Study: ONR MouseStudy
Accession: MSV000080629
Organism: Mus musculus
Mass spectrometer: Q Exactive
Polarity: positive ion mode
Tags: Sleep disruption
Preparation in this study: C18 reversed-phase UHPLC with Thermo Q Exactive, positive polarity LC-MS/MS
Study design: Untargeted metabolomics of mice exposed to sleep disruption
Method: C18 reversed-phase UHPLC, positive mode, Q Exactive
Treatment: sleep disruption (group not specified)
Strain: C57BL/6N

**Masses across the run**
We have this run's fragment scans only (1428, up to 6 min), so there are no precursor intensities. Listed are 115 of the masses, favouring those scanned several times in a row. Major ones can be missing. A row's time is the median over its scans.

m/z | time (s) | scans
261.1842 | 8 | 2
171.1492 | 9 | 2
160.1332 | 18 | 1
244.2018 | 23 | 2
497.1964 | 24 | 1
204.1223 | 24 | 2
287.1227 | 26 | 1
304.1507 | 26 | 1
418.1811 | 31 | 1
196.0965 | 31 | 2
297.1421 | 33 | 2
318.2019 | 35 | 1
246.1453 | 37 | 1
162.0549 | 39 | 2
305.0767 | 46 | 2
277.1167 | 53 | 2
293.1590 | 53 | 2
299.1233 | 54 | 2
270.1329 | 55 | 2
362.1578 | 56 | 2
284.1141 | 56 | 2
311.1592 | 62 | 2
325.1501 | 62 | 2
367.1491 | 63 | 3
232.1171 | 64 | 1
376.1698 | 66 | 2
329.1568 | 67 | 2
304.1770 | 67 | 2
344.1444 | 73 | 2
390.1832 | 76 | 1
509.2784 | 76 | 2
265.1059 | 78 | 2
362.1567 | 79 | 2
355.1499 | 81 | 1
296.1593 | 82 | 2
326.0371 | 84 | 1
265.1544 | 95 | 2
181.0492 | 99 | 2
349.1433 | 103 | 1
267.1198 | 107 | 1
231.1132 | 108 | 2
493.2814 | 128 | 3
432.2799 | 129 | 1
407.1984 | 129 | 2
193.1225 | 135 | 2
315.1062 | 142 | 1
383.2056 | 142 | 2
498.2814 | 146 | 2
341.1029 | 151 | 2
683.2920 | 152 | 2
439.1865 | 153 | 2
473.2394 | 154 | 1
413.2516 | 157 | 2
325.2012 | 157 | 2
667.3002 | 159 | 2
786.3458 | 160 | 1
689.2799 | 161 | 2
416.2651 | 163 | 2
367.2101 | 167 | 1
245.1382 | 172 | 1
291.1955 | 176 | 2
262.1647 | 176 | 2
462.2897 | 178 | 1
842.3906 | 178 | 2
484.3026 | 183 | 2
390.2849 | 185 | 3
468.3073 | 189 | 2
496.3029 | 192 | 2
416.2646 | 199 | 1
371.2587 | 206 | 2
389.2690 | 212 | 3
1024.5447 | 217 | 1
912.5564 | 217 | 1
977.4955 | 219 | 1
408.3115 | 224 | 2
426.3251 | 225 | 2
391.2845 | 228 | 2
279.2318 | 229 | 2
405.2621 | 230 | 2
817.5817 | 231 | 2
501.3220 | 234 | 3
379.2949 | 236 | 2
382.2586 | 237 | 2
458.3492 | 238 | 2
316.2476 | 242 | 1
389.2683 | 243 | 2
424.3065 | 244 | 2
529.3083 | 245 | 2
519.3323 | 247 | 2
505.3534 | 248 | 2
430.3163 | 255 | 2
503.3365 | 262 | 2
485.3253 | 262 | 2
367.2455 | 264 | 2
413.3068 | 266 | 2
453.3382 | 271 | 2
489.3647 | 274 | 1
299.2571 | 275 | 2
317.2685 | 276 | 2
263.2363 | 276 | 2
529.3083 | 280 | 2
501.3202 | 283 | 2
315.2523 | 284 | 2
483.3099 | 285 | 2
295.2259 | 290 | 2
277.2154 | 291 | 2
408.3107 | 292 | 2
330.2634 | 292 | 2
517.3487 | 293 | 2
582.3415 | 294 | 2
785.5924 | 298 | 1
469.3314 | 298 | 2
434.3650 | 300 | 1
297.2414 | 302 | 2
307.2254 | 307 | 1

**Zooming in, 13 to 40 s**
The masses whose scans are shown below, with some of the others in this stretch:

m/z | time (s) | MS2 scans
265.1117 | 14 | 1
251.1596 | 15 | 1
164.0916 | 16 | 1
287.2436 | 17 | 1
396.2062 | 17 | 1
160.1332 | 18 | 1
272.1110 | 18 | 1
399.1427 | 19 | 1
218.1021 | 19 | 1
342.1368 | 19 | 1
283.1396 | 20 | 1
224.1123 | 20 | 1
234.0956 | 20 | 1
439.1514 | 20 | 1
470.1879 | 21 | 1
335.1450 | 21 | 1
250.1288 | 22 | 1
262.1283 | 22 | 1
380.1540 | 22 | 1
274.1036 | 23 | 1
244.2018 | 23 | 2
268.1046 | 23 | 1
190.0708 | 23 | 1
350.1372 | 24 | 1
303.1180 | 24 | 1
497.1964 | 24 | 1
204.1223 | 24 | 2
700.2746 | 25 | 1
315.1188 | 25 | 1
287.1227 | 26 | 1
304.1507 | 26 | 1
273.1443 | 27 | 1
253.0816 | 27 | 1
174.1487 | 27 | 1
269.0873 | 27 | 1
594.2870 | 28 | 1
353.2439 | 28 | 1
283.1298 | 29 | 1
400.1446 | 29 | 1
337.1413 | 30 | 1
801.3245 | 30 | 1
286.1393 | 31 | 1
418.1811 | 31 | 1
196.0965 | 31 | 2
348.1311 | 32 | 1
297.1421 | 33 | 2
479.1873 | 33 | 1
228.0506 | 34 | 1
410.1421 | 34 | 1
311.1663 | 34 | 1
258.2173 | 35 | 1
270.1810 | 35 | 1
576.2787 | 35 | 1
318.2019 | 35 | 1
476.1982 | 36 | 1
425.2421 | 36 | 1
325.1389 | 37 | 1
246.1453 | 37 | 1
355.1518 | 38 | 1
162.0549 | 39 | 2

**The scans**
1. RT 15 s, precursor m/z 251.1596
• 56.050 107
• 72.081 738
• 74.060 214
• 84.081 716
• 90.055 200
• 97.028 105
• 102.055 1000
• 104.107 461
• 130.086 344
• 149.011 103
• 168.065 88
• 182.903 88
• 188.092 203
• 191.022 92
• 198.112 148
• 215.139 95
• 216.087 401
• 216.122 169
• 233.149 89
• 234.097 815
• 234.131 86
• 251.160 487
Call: C10H23N2O5+; most likely C10H22N2O5 as [M+H]+. No structure assigned.
Possible structures for C10H22N2O5 [M+H]+ (probability): NCCCCNCC(=O)C(O)C(O)C(O)CO (in silico) 6% | NCCCCNCC1(O)OCC(O)C(O)C1O (in silico) 5% | something else 89%
Assigned peaks: 56.050: C3H6N+ | 72.081: C4H10N+ | 74.060: C3H8NO+ | 84.081: C5H10N+ | 90.055: C3H8NO2+ | 97.028: C5H5O2+ | 102.055: C4H8NO2+ | 104.107: C5H14NO+ | 130.086: C6H12NO2+ | 188.092: C8H14NO4+ | 198.112: C10H16NO3+ (2 H2O + NH3 lost) | 215.139: C10H19N2O3+ (2 H2O lost) | 216.122: C10H18NO4+ (H2O + NH3 lost) | 233.149: C10H21N2O4+ (H2O lost) | 251.160: C10H23N2O5+ (precursor)

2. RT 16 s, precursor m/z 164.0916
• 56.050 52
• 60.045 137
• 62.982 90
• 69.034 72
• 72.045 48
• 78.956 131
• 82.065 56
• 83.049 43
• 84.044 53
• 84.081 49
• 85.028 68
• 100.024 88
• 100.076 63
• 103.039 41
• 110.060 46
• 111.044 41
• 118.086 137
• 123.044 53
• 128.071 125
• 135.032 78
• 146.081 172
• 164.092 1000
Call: C6H14NO4+; most likely C6H13NO4 as [M+H]+. No structure assigned.
Assigned peaks: 56.050: C3H6N+ | 60.045: C2H6NO+ | 69.034: C4H5O+ | 72.045: C3H6NO+ (C3H8O3 lost) | 82.065: C5H8N+ | 83.049: C5H7O+ | 84.044: C4H6NO+ | 84.081: C5H10N+ (CH4O4 lost) | 85.028: C4H5O2+ | 100.076: C5H10NO+ (CH2O2 + H2O lost) | 103.039: C4H7O3+ (C2H7NO lost) | 110.060: C6H8NO+ (3 H2O lost) | 111.044: C6H7O2+ (2 H2O + NH3 lost) | 118.086: C5H12NO2+ (CH2O2 lost) | 128.071: C6H10NO2+ (2 H2O lost) | 146.081: C6H12NO3+ (H2O lost) | 164.092: C6H14NO4+ (precursor)

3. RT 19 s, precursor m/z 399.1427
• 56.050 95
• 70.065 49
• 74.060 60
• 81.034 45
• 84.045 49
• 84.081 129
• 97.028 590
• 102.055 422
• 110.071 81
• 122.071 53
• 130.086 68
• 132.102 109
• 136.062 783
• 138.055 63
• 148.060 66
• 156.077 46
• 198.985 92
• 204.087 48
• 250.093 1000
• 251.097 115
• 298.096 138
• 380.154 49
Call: [M]+ of C15H23N6O5S. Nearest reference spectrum S-adenosyl-L-methionine, C[S+](CCC(N)C(=O)O)CC1OC(n2cnc3c(N)ncnc32)C(O)C1O; the fit is partial, so an isomer is as likely. Belongs to 5-deoxyribonucleosides.
Assigned peaks: 56.050: C3H6N+ | 74.060: C3H8NO+ | 84.045: C4H6NO+ | 97.028: C5H5O2+ | 102.055: C4H8NO2+ | 148.060: C5H10NO4+ | 250.093: C10H12N5O3+ | 298.096: C11H16N5O3S+

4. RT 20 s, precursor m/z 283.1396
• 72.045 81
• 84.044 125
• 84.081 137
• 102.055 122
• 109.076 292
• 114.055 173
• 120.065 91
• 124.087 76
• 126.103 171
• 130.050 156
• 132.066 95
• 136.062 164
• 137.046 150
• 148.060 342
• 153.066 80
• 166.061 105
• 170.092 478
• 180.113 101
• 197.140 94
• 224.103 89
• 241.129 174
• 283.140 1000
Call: C12H19N4O4+; most likely C12H18N4O4 as [M+H]+. No structure assigned.
Possible structures for C12H18N4O4 [M+H]+ (probability): CC(=O)NCCC(=O)NC(Cc1cncn1C)C(=O)O (in silico) 22% | something else 78%
Assigned peaks: 72.045: C3H6NO+ | 84.044: C4H6NO+ | 84.081: C5H10N+ | 102.055: C4H8NO2+ | 109.076: C6H9N2+ | 114.055: C5H8NO2+ | 120.065: C4H10NO3+ | 124.087: C6H10N3+ | 126.103: C6H12N3+ | 130.050: C5H8NO3+ | 132.066: C5H10NO3+ | 137.046: C5H5N4O+ | 148.060: C5H10NO4+ | 153.066: C7H9N2O2+ | 166.061: C7H8N3O2+ | 170.092: C7H12N3O2+ | 180.113: C9H14N3O+ | 197.140: C9H17N4O+ (C3H2O3 lost) | 224.103: C10H14N3O3+ (C2H5NO lost) | 241.129: C10H17N4O3+ (C2H2O lost) | 283.140: C12H19N4O4+ (precursor)

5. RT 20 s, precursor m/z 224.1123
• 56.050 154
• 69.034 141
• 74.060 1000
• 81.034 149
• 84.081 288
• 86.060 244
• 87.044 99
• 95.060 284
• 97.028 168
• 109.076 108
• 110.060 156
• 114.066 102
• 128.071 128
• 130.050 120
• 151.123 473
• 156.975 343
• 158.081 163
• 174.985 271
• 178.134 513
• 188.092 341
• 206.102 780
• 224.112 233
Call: Ion formula C8H18NO6+; adduct and structure open.
Possible structures for C8H17NO6 [M+H]+ (probability): N-(1,3,4,5,6-pentahydroxyhexan-2-yl)acetamide, CC(=O)NC(CO)C(O)C(O)C(O)CO 19% | 2-(2-aminoethyl)-6-(hydroxymethyl)oxane-2,3,4,5-tetrol, NCCC1(O)OC(CO)C(O)C(O)C1O 3% | something else 78%
Assigned peaks: 56.050: C3H6N+ | 69.034: C4H5O+ | 74.060: C3H8NO+ | 81.034: C5H5O+ | 84.081: C5H10N+ | 86.060: C4H8NO+ | 87.044: C4H7O2+ | 97.028: C5H5O2+ | 110.060: C6H8NO+ | 128.071: C6H10NO2+ | 130.050: C5H8NO3+ | 158.081: C7H12NO3+ | 188.092: C8H14NO4+ (2 H2O lost) | 206.102: C8H16NO5+ (H2O lost) | 224.112: C8H18NO6+ (precursor)

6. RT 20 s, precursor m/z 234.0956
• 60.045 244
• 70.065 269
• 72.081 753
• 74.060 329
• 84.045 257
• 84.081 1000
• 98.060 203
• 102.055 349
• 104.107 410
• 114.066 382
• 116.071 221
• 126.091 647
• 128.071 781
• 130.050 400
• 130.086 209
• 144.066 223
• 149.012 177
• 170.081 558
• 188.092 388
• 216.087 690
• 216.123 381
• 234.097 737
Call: C9H16NO6+; most likely C9H15NO6 as [M+H]+. No structure assigned.
Possible structures for C9H15NO6 [M+H]+ (probability): CC(O)C(NC(=O)CCCC(=O)O)C(=O)O (in silico) 9% | CC(O)CC(=O)C(=O)NC(C(=O)O)C(C)O (in silico) 3% | something else 88%
Assigned peaks: 60.045: C2H6NO+ | 70.065: C4H8N+ | 72.081: C4H10N+ | 74.060: C3H8NO+ | 84.045: C4H6NO+ | 84.081: C5H10N+ | 98.060: C5H8NO+ | 102.055: C4H8NO2+ | 104.107: C5H14NO+ | 116.071: C5H10NO2+ | 126.091: C7H12NO+ | 128.071: C6H10NO2+ | 130.050: C5H8NO3+ | 130.086: C6H12NO2+ | 144.066: C6H10NO3+ (C3H6O3 lost) | 170.081: C8H12NO3+ (CH2O2 + H2O lost) | 188.092: C8H14NO4+ (CH2O2 lost) | 216.087: C9H14NO5+ (H2O lost) | 234.097: C9H16NO6+ (precursor)

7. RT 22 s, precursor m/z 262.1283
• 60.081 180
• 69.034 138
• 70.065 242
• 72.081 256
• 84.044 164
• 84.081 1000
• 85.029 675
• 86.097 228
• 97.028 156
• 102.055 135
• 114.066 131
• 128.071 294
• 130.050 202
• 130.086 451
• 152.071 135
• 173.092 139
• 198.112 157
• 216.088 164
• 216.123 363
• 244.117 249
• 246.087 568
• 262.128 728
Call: Lipid: CAR 4:1;O2 (C11H19NO6, [M+H]+).
Assigned peaks: 60.081: C3H10N+ | 69.034: C4H5O+ | 70.065: C4H8N+ | 72.081: C4H10N+ | 84.044: C4H6NO+ | 84.081: C5H10N+ | 85.029: C4H5O2+ | 86.097: C5H12N+ | 97.028: C5H5O2+ | 102.055: C4H8NO2+ | 128.071: C6H10NO2+ | 130.050: C5H8NO3+ | 130.086: C6H12NO2+ | 152.071: C8H10NO2+ | 198.112: C10H16NO3+ (CH2O2 + H2O lost) | 216.088: C9H14NO5+ (C2H6O lost) | 216.123: C10H18NO4+ (CH2O2 lost) | 244.117: C11H18NO5+ (H2O lost) | 262.128: C11H20NO6+ (precursor)

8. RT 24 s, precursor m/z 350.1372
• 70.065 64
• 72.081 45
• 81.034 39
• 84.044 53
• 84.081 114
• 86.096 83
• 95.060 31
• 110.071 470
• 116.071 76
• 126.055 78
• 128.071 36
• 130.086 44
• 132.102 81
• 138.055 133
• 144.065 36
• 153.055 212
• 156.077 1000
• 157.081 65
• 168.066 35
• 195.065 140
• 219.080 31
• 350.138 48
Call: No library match. No formula scored well. Fragments with one fitting formula: 116.071 C5H10NO2+, 86.096 C5H12N+, 84.081 C5H10N+, 84.044 C4H6NO+, 70.065 C4H8N+.

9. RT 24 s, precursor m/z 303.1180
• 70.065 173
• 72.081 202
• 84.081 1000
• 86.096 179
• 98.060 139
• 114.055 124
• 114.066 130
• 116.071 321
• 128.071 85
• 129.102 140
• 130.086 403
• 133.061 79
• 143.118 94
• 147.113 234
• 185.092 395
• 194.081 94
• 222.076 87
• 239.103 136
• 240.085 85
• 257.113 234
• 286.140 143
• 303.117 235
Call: Level 4: C12H18N2O7 | [M+H]+.
Assigned peaks: 70.065: C4H8N+ | 72.081: C4H10N+ | 84.081: C5H10N+ | 86.096: C5H12N+ | 98.060: C5H8NO+ | 114.055: C5H8NO2+ | 116.071: C5H10NO2+ | 128.071: C6H10NO2+ | 129.102: C6H13N2O+ | 130.086: C6H12NO2+ | 133.061: C4H9N2O3+ | 143.118: C7H15N2O+ | 147.113: C6H15N2O2+ | 185.092: C8H13N2O3+ | 194.081: C10H12NO3+ | 222.076: C11H12NO4+ | 239.103: C11H15N2O4+ (CH2O2 + H2O lost) | 240.085: C11H14NO5+ (CH5NO2 lost) | 257.113: C11H17N2O5+ (CH2O2 lost) | 303.117: C12H19N2O7+ (precursor)

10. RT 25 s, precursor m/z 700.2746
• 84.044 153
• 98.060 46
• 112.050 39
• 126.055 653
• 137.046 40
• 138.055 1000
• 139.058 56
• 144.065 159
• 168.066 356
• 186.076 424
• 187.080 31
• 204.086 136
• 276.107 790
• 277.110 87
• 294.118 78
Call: Ion formula C27H46N3O18+; adduct and structure open. Class: Organooxygen compounds.
Assigned peaks: 84.044: C4H6NO+ | 98.060: C5H8NO+ | 126.055: C6H8NO2+ | 138.055: C7H8NO2+ | 144.065: C6H10NO3+ | 168.066: C8H10NO3+ | 186.076: C8H12NO4+ | 204.086: C8H14NO5+ | 276.107: C11H18NO7+ | 294.118: C11H20NO8+

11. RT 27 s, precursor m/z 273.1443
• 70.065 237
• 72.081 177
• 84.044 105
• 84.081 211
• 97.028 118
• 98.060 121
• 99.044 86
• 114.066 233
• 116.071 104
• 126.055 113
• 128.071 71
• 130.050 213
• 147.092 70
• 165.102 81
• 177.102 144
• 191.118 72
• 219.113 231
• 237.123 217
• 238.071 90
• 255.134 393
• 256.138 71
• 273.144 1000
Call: C12H21N2O5+; most likely C12H20N2O5 as [M+H]+. No structure assigned. Class: Diazines.
Assigned peaks: 70.065: C4H8N+ | 72.081: C4H10N+ | 84.044: C4H6NO+ | 84.081: C5H10N+ | 97.028: C5H5O2+ | 98.060: C5H8NO+ | 99.044: C5H7O2+ | 116.071: C5H10NO2+ | 126.055: C6H8NO2+ | 128.071: C6H10NO2+ | 130.050: C5H8NO3+ | 147.092: C9H11N2+ | 165.102: C9H13N2O+ | 177.102: C10H13N2O+ | 191.118: C11H15N2O+ | 219.113: C12H15N2O2+ (3 H2O lost) | 237.123: C12H17N2O3+ (2 H2O lost) | 255.134: C12H19N2O4+ (H2O lost) | 273.144: C12H21N2O5+ (precursor)

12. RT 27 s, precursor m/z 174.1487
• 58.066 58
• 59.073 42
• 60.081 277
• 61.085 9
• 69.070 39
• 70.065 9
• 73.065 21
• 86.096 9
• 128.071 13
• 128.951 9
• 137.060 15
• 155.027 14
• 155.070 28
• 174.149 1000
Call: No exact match. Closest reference: Valine betaine, CC(C)C(C(=O)[O-])[N+](C)(C)C ([M+H]+ 160.1332), shifted by +14.0157 (+CH2). Formula C9H19NO2, [M+H]+. Likely change: one more CH2 (methylated form or homolog). The scaffold is a hypothesis.
Assigned peaks: 58.066: C3H8N+ | 60.081: C3H10N+ | 69.070: C5H9+ | 73.065: C4H9O+ | 86.096: C5H12N+ (C4H8O2 lost) | 174.149: C9H20NO2+ (precursor)

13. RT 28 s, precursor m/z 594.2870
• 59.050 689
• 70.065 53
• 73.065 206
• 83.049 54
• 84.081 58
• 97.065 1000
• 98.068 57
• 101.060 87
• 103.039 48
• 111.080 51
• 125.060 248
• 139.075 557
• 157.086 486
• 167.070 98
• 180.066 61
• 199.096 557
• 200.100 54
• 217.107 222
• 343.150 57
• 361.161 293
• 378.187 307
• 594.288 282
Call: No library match. Ranked ion formulas (unconfirmed): C37H40NO6+ 0.09. Fragments with one fitting formula: 84.081 C5H10N+, 70.065 C4H8N+, 59.050 C3H7O+.

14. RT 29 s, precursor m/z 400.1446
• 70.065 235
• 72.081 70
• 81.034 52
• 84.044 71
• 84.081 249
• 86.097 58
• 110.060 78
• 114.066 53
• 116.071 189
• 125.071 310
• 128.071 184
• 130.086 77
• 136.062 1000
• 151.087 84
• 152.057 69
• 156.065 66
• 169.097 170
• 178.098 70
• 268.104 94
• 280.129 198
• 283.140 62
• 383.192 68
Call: C15H22N5O8+; most likely C15H21N5O8 as [M+H]+. No structure assigned. Class: Purine nucleosides.
Possible structures for C15H21N5O8 [M+H]+ (probability): Nc1ncnc2c1ncn2C1OC(COC2OC(CO)C(O)C2O)C(O)C1O 14% | Nc1ncnc2c1ncn2C1OC(CO)C(O)C1OC1OC(CO)C(O)C1O 11% | Nc1ncnc2c1ncn2C1OC(CO)C(OC2OC(CO)C(O)C2O)C1O 4% | Nc1ncnc2c1ncn2C1OC(COC2OCC(O)C(O)C2O)C(O)C1O 4% | OCC1OC(Nc2ncnc3c2ncn3C2OC(CO)C(O)C2O)C(O)C1O 3% | something else 64%
Assigned peaks: 70.065: C4H8N+ | 72.081: C4H10N+ | 81.034: C5H5O+ | 84.044: C4H6NO+ | 84.081: C5H10N+ | 86.097: C5H12N+ | 110.060: C6H8NO+ | 114.066: C4H8N3O+ | 116.071: C5H10NO2+ | 125.071: C6H9N2O+ | 128.071: C6H10NO2+ | 130.086: C6H12NO2+ | 136.062: C5H6N5+ | 151.087: C8H11N2O+ | 152.057: C5H6N5O+ | 156.065: C7H10NO3+ | 169.097: C8H13N2O2+ | 178.098: C9H12N3O+ | 268.104: C10H14N5O4+ | 280.129: C13H18N3O4+ | 283.140: C12H19N4O4+

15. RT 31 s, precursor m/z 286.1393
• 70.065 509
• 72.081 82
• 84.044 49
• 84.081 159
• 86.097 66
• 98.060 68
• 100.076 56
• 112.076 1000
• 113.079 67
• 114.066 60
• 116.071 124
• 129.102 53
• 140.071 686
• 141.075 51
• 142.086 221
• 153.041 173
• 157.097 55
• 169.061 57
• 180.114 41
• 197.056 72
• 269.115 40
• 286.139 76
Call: Ion formula C12H20N3O5+; adduct and structure open. Class: Carboxylic acids and derivatives.
Assigned peaks: 70.065: C4H8N+ | 72.081: C4H10N+ | 84.044: C4H6NO+ | 84.081: C5H10N+ | 86.097: C5H12N+ | 98.060: C5H8NO+ | 100.076: C5H10NO+ | 112.076: C6H10NO+ | 114.066: C4H8N3O+ | 116.071: C5H10NO2+ | 129.102: C6H13N2O+ | 140.071: C7H10NO2+ | 142.086: C7H12NO2+ | 153.041: C7H7NO3+• | 157.097: C7H13N2O2+ | 169.061: C7H9N2O3+ | 180.114: C9H14N3O+ | 197.056: C8H9N2O4+ (C4H11NO lost) | 269.115: C12H17N2O5+ (NH3 lost) | 286.139: C12H20N3O5+ (precursor)

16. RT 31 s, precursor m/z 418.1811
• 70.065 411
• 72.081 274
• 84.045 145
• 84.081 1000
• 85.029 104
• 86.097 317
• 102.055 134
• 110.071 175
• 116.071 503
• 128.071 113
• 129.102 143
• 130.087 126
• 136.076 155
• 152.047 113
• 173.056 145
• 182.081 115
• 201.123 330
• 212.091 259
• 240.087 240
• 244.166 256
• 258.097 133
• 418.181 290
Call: C17H28N3O9+; most likely C17H27N3O9 as [M+H]+. No structure assigned. Class: Carboxylic acids and derivatives.
Assigned peaks: 70.065: C4H8N+ | 72.081: C4H10N+ | 84.045: C4H6NO+ | 84.081: C5H10N+ | 85.029: C4H5O2+ | 86.097: C5H12N+ | 102.055: C4H8NO2+ | 110.071: C5H8N3+ | 116.071: C5H10NO2+ | 128.071: C6H10NO2+ | 129.102: C6H13N2O+ | 130.087: C6H12NO2+ | 136.076: C8H10NO+ | 152.047: C8H8O3+• | 173.056: C6H9N2O4+ | 182.081: C9H12NO3+ | 201.123: C9H17N2O3+ | 212.091: C10H14NO4+ | 240.087: C11H14NO5+ | 244.166: C11H22N3O3+ | 258.097: C11H16NO6+ | 418.181: C17H28N3O9+ (precursor)

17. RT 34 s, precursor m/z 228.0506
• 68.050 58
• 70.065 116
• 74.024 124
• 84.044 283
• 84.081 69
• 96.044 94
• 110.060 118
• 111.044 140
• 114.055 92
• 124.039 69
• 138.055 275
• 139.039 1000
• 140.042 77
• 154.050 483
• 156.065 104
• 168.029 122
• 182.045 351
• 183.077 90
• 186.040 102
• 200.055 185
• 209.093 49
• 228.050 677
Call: Ion formula C9H10NO6+; adduct and structure open. Class: Carboxylic acids and derivatives.
Assigned peaks: 68.050: C4H6N+ | 74.024: C2H4NO2+ | 84.044: C4H6NO+ | 96.044: C5H6NO+ | 110.060: C6H8NO+ | 111.044: C6H7O2+ | 114.055: C5H8NO2+ | 124.039: C6H6NO2+ | 138.055: C7H8NO2+ (C2H2O4 lost) | 139.039: C7H7O3+ (C2H3NO3 lost) | 154.050: C7H8NO3+ (C2H2O3 lost) | 156.065: C7H10NO3+ (C2O3 lost) | 168.029: C7H6NO4+ (C2H4O2 lost) | 182.045: C8H8NO4+ (CH2O2 lost) | 186.040: C7H8NO5+ (C2H2O lost) | 200.055: C8H10NO5+ (CO lost) | 228.050: C9H10NO6+ (precursor)

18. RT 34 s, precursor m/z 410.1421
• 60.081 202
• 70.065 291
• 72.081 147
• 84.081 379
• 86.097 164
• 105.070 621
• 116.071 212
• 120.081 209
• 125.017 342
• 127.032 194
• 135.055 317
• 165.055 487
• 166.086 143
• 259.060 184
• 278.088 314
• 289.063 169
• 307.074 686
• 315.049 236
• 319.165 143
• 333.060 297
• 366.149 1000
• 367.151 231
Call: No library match. No formula scored well. Fragments with one fitting formula: 120.081 C8H10N+, 116.071 C5H10NO2+, 105.070 C8H9+, 86.097 C5H12N+, 84.081 C5H10N+, 72.081 C4H10N+, 70.065 C4H8N+, 60.081 C3H10N+.

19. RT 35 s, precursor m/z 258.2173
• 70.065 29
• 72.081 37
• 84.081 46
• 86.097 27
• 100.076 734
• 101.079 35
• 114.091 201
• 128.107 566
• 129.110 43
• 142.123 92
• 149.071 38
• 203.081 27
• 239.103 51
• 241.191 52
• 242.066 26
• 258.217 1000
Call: C13H28N3O2+; most likely C13H27N3O2 as [M+H]+. No structure assigned.
Possible structures for C13H27N3O2 [M+H]+ (probability): CCCC(=O)NCCCCNCCCNC(C)=O (in silico) 12% | CCCC(=O)NCCCNCCCCNC(C)=O (in silico) 7% | something else 81%
Assigned peaks: 72.081: C4H10N+ | 84.081: C5H10N+ | 100.076: C5H10NO+ | 114.091: C6H12NO+ | 128.107: C7H14NO+ | 142.123: C8H16NO+ | 241.191: C13H25N2O2+ (NH3 lost) | 258.217: C13H28N3O2+ (precursor)

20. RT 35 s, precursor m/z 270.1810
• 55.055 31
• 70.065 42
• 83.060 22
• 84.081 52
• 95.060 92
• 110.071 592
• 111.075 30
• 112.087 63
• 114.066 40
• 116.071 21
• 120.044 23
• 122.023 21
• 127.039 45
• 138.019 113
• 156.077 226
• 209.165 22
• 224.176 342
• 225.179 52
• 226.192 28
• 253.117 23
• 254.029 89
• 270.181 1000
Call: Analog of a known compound (CCCCCCCCC(=O)NC(Cc1c[nH]cn1)C(=O)O); mass difference -26.0157, -C2H2. Formula C13H23N3O3, [M+H]+. The scaffold is a hypothesis.
Assigned peaks: 55.055: C4H7+ | 70.065: C4H8N+ | 83.060: C4H7N2+ | 84.081: C5H10N+ | 95.060: C5H7N2+ | 110.071: C5H8N3+ | 112.087: C5H10N3+ | 116.071: C5H10NO2+ | 156.077: C6H10N3O2+ | 209.165: C12H21N2O+ (CH3NO2 lost) | 224.176: C12H22N3O+ (CH2O2 lost) | 226.192: C12H24N3O+ (CO2 lost) | 270.181: C13H24N3O3+ (precursor)

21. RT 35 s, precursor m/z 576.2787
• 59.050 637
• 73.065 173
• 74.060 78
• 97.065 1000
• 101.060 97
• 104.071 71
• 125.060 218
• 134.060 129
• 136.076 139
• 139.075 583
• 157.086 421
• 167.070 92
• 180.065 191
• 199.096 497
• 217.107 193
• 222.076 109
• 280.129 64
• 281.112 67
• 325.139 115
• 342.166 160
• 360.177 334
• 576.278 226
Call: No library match. Ranked ion formulas (unconfirmed): C30H42NO10+ 0.11. Fragments with one fitting formula: 104.071 C4H10NO2+, 74.060 C3H8NO+, 59.050 C3H7O+.

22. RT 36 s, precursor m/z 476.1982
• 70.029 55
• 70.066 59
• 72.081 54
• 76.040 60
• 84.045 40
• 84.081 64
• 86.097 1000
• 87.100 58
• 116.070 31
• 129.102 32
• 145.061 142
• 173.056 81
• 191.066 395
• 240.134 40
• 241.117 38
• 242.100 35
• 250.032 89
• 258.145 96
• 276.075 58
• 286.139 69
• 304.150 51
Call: C18H30N5O10+; most likely C18H29N5O10 as [M+H]+. No structure assigned. Class: Polypeptides.
Assigned peaks: 70.029: C3H4NO+ | 70.066: C4H8N+ | 72.081: C4H10N+ | 76.040: C2H6NO2+ | 84.045: C4H6NO+ | 84.081: C5H10N+ | 86.097: C5H12N+ | 145.061: C5H9N2O3+ | 173.056: C6H9N2O4+ | 191.066: C6H11N2O5+ | 250.032: C6H8N3O8+ | 258.145: C11H20N3O4+ | 286.139: C12H20N3O5+ | 304.150: C12H22N3O6+

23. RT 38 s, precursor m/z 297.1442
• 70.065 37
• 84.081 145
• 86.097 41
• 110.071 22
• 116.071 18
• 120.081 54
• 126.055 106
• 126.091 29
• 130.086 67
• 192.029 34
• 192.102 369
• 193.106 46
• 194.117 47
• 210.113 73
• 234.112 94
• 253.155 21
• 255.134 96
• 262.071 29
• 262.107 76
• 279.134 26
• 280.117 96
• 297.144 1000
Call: C14H21N2O5+; most likely C14H20N2O5 as [M+H]+. No structure assigned. Class: Carboxylic acids and derivatives. This scan alone may not settle the call.
Possible structures for C14H20N2O5 [M+H]+ (probability): CC(=O)NC(CCCCn1cc(O)c(=O)cc1C)C(=O)O (in silico) 6% | CC(=O)NC(CCCCn1ccc(=O)c(O)c1C)C(=O)O (in silico) 4% | CC(=O)NC(CCCCNCC(=O)c1ccco1)C(=O)O (in silico) 3% | something else 87%
Assigned peaks: 70.065: C4H8N+ | 84.081: C5H10N+ | 86.097: C5H12N+ | 116.071: C5H10NO2+ | 120.081: C8H10N+ | 126.055: C6H8NO2+ | 126.091: C7H12NO+ | 130.086: C6H12NO2+ | 192.102: C11H14NO2+ | 194.117: C11H16NO2+ | 210.113: C11H16NO3+ (C3H5NO2 lost) | 234.112: C13H16NO3+ (CH5NO2 lost) | 253.155: C13H21N2O3+ (CO2 lost) | 255.134: C12H19N2O4+ (C2H2O lost) | 262.107: C14H16NO4+ (H2O + NH3 lost) | 279.134: C14H19N2O4+ (H2O lost) | 280.117: C14H18NO5+ (NH3 lost) | 297.144: C14H21N2O5+ (precursor)

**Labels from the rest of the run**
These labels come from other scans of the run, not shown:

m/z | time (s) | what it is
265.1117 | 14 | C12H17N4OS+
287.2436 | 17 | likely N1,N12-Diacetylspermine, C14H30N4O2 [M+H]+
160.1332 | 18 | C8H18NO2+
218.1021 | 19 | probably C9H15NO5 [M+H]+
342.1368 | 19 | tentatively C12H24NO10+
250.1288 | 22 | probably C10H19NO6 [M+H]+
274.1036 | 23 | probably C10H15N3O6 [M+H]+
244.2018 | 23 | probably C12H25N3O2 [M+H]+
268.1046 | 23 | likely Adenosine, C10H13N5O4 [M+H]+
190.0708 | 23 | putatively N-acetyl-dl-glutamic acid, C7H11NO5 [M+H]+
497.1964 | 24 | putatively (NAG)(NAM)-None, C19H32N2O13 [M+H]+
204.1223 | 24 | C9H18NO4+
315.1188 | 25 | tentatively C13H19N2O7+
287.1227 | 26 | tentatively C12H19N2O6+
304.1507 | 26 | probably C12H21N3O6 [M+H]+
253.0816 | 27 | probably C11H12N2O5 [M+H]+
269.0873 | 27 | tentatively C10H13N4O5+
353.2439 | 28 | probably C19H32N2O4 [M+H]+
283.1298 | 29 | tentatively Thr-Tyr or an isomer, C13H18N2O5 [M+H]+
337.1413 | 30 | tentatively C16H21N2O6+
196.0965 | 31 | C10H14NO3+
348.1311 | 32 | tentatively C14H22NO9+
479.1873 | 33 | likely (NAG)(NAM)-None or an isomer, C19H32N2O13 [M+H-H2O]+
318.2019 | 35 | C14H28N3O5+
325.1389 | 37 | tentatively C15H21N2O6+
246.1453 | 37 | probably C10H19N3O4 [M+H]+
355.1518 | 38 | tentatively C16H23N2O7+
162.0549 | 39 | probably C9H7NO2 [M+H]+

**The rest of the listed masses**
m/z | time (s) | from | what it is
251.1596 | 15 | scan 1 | probably C10H22N2O5 [M+H]+
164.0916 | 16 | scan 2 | probably C6H13NO4 [M+H]+
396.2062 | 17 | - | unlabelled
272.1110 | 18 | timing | probably [M+Na]+ of the molecule that gives 250.1288 (C10H19NO6)
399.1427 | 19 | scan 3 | tentatively S-adenosyl-L-methionine or an isomer, C15H23N6O5S [M]+
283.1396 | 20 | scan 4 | probably C12H18N4O4 [M+H]+
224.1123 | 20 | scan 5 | C8H18NO6+
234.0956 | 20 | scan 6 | probably C9H15NO6 [M+H]+
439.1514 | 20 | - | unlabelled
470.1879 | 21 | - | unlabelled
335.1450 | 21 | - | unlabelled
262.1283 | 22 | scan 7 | CAR 4:1;O2, C11H19NO6 [M+H]+
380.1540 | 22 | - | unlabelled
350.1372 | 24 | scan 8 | unlabelled
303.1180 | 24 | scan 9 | probably C12H18N2O7 [M+H]+
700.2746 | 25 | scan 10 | C27H46N3O18+
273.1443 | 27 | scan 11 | probably C12H20N2O5 [M+H]+
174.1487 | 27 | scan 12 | probably C9H19NO2 [M+H]+
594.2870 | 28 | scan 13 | unlabelled
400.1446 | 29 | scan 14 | probably C15H21N5O8 [M+H]+
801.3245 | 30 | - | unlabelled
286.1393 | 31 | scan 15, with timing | probably [M+H-H2O]+ of the molecule that gives 304.1507 (C12H21N3O6)
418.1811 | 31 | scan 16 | probably C17H27N3O9 [M+H]+
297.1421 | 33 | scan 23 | probably C14H20N2O5 [M+H]+
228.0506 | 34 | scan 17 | C9H10NO6+
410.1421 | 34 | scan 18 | unlabelled
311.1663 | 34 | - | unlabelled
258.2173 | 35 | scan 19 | probably C13H27N3O2 [M+H]+
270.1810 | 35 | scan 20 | probably C13H23N3O3 [M+H]+
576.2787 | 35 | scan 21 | unlabelled
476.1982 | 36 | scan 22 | probably C18H29N5O10 [M+H]+
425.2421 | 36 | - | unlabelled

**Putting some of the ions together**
- At 22 s, 2 masses probably come from one molecule, C10H19NO6: 250.1288 [M+H]+ and 272.1110 [M+Na]+.
- At 26 s, 2 masses probably come from one molecule, C12H21N3O6: 304.1507 [M+H]+ and 286.1393 [M+H-H2O]+.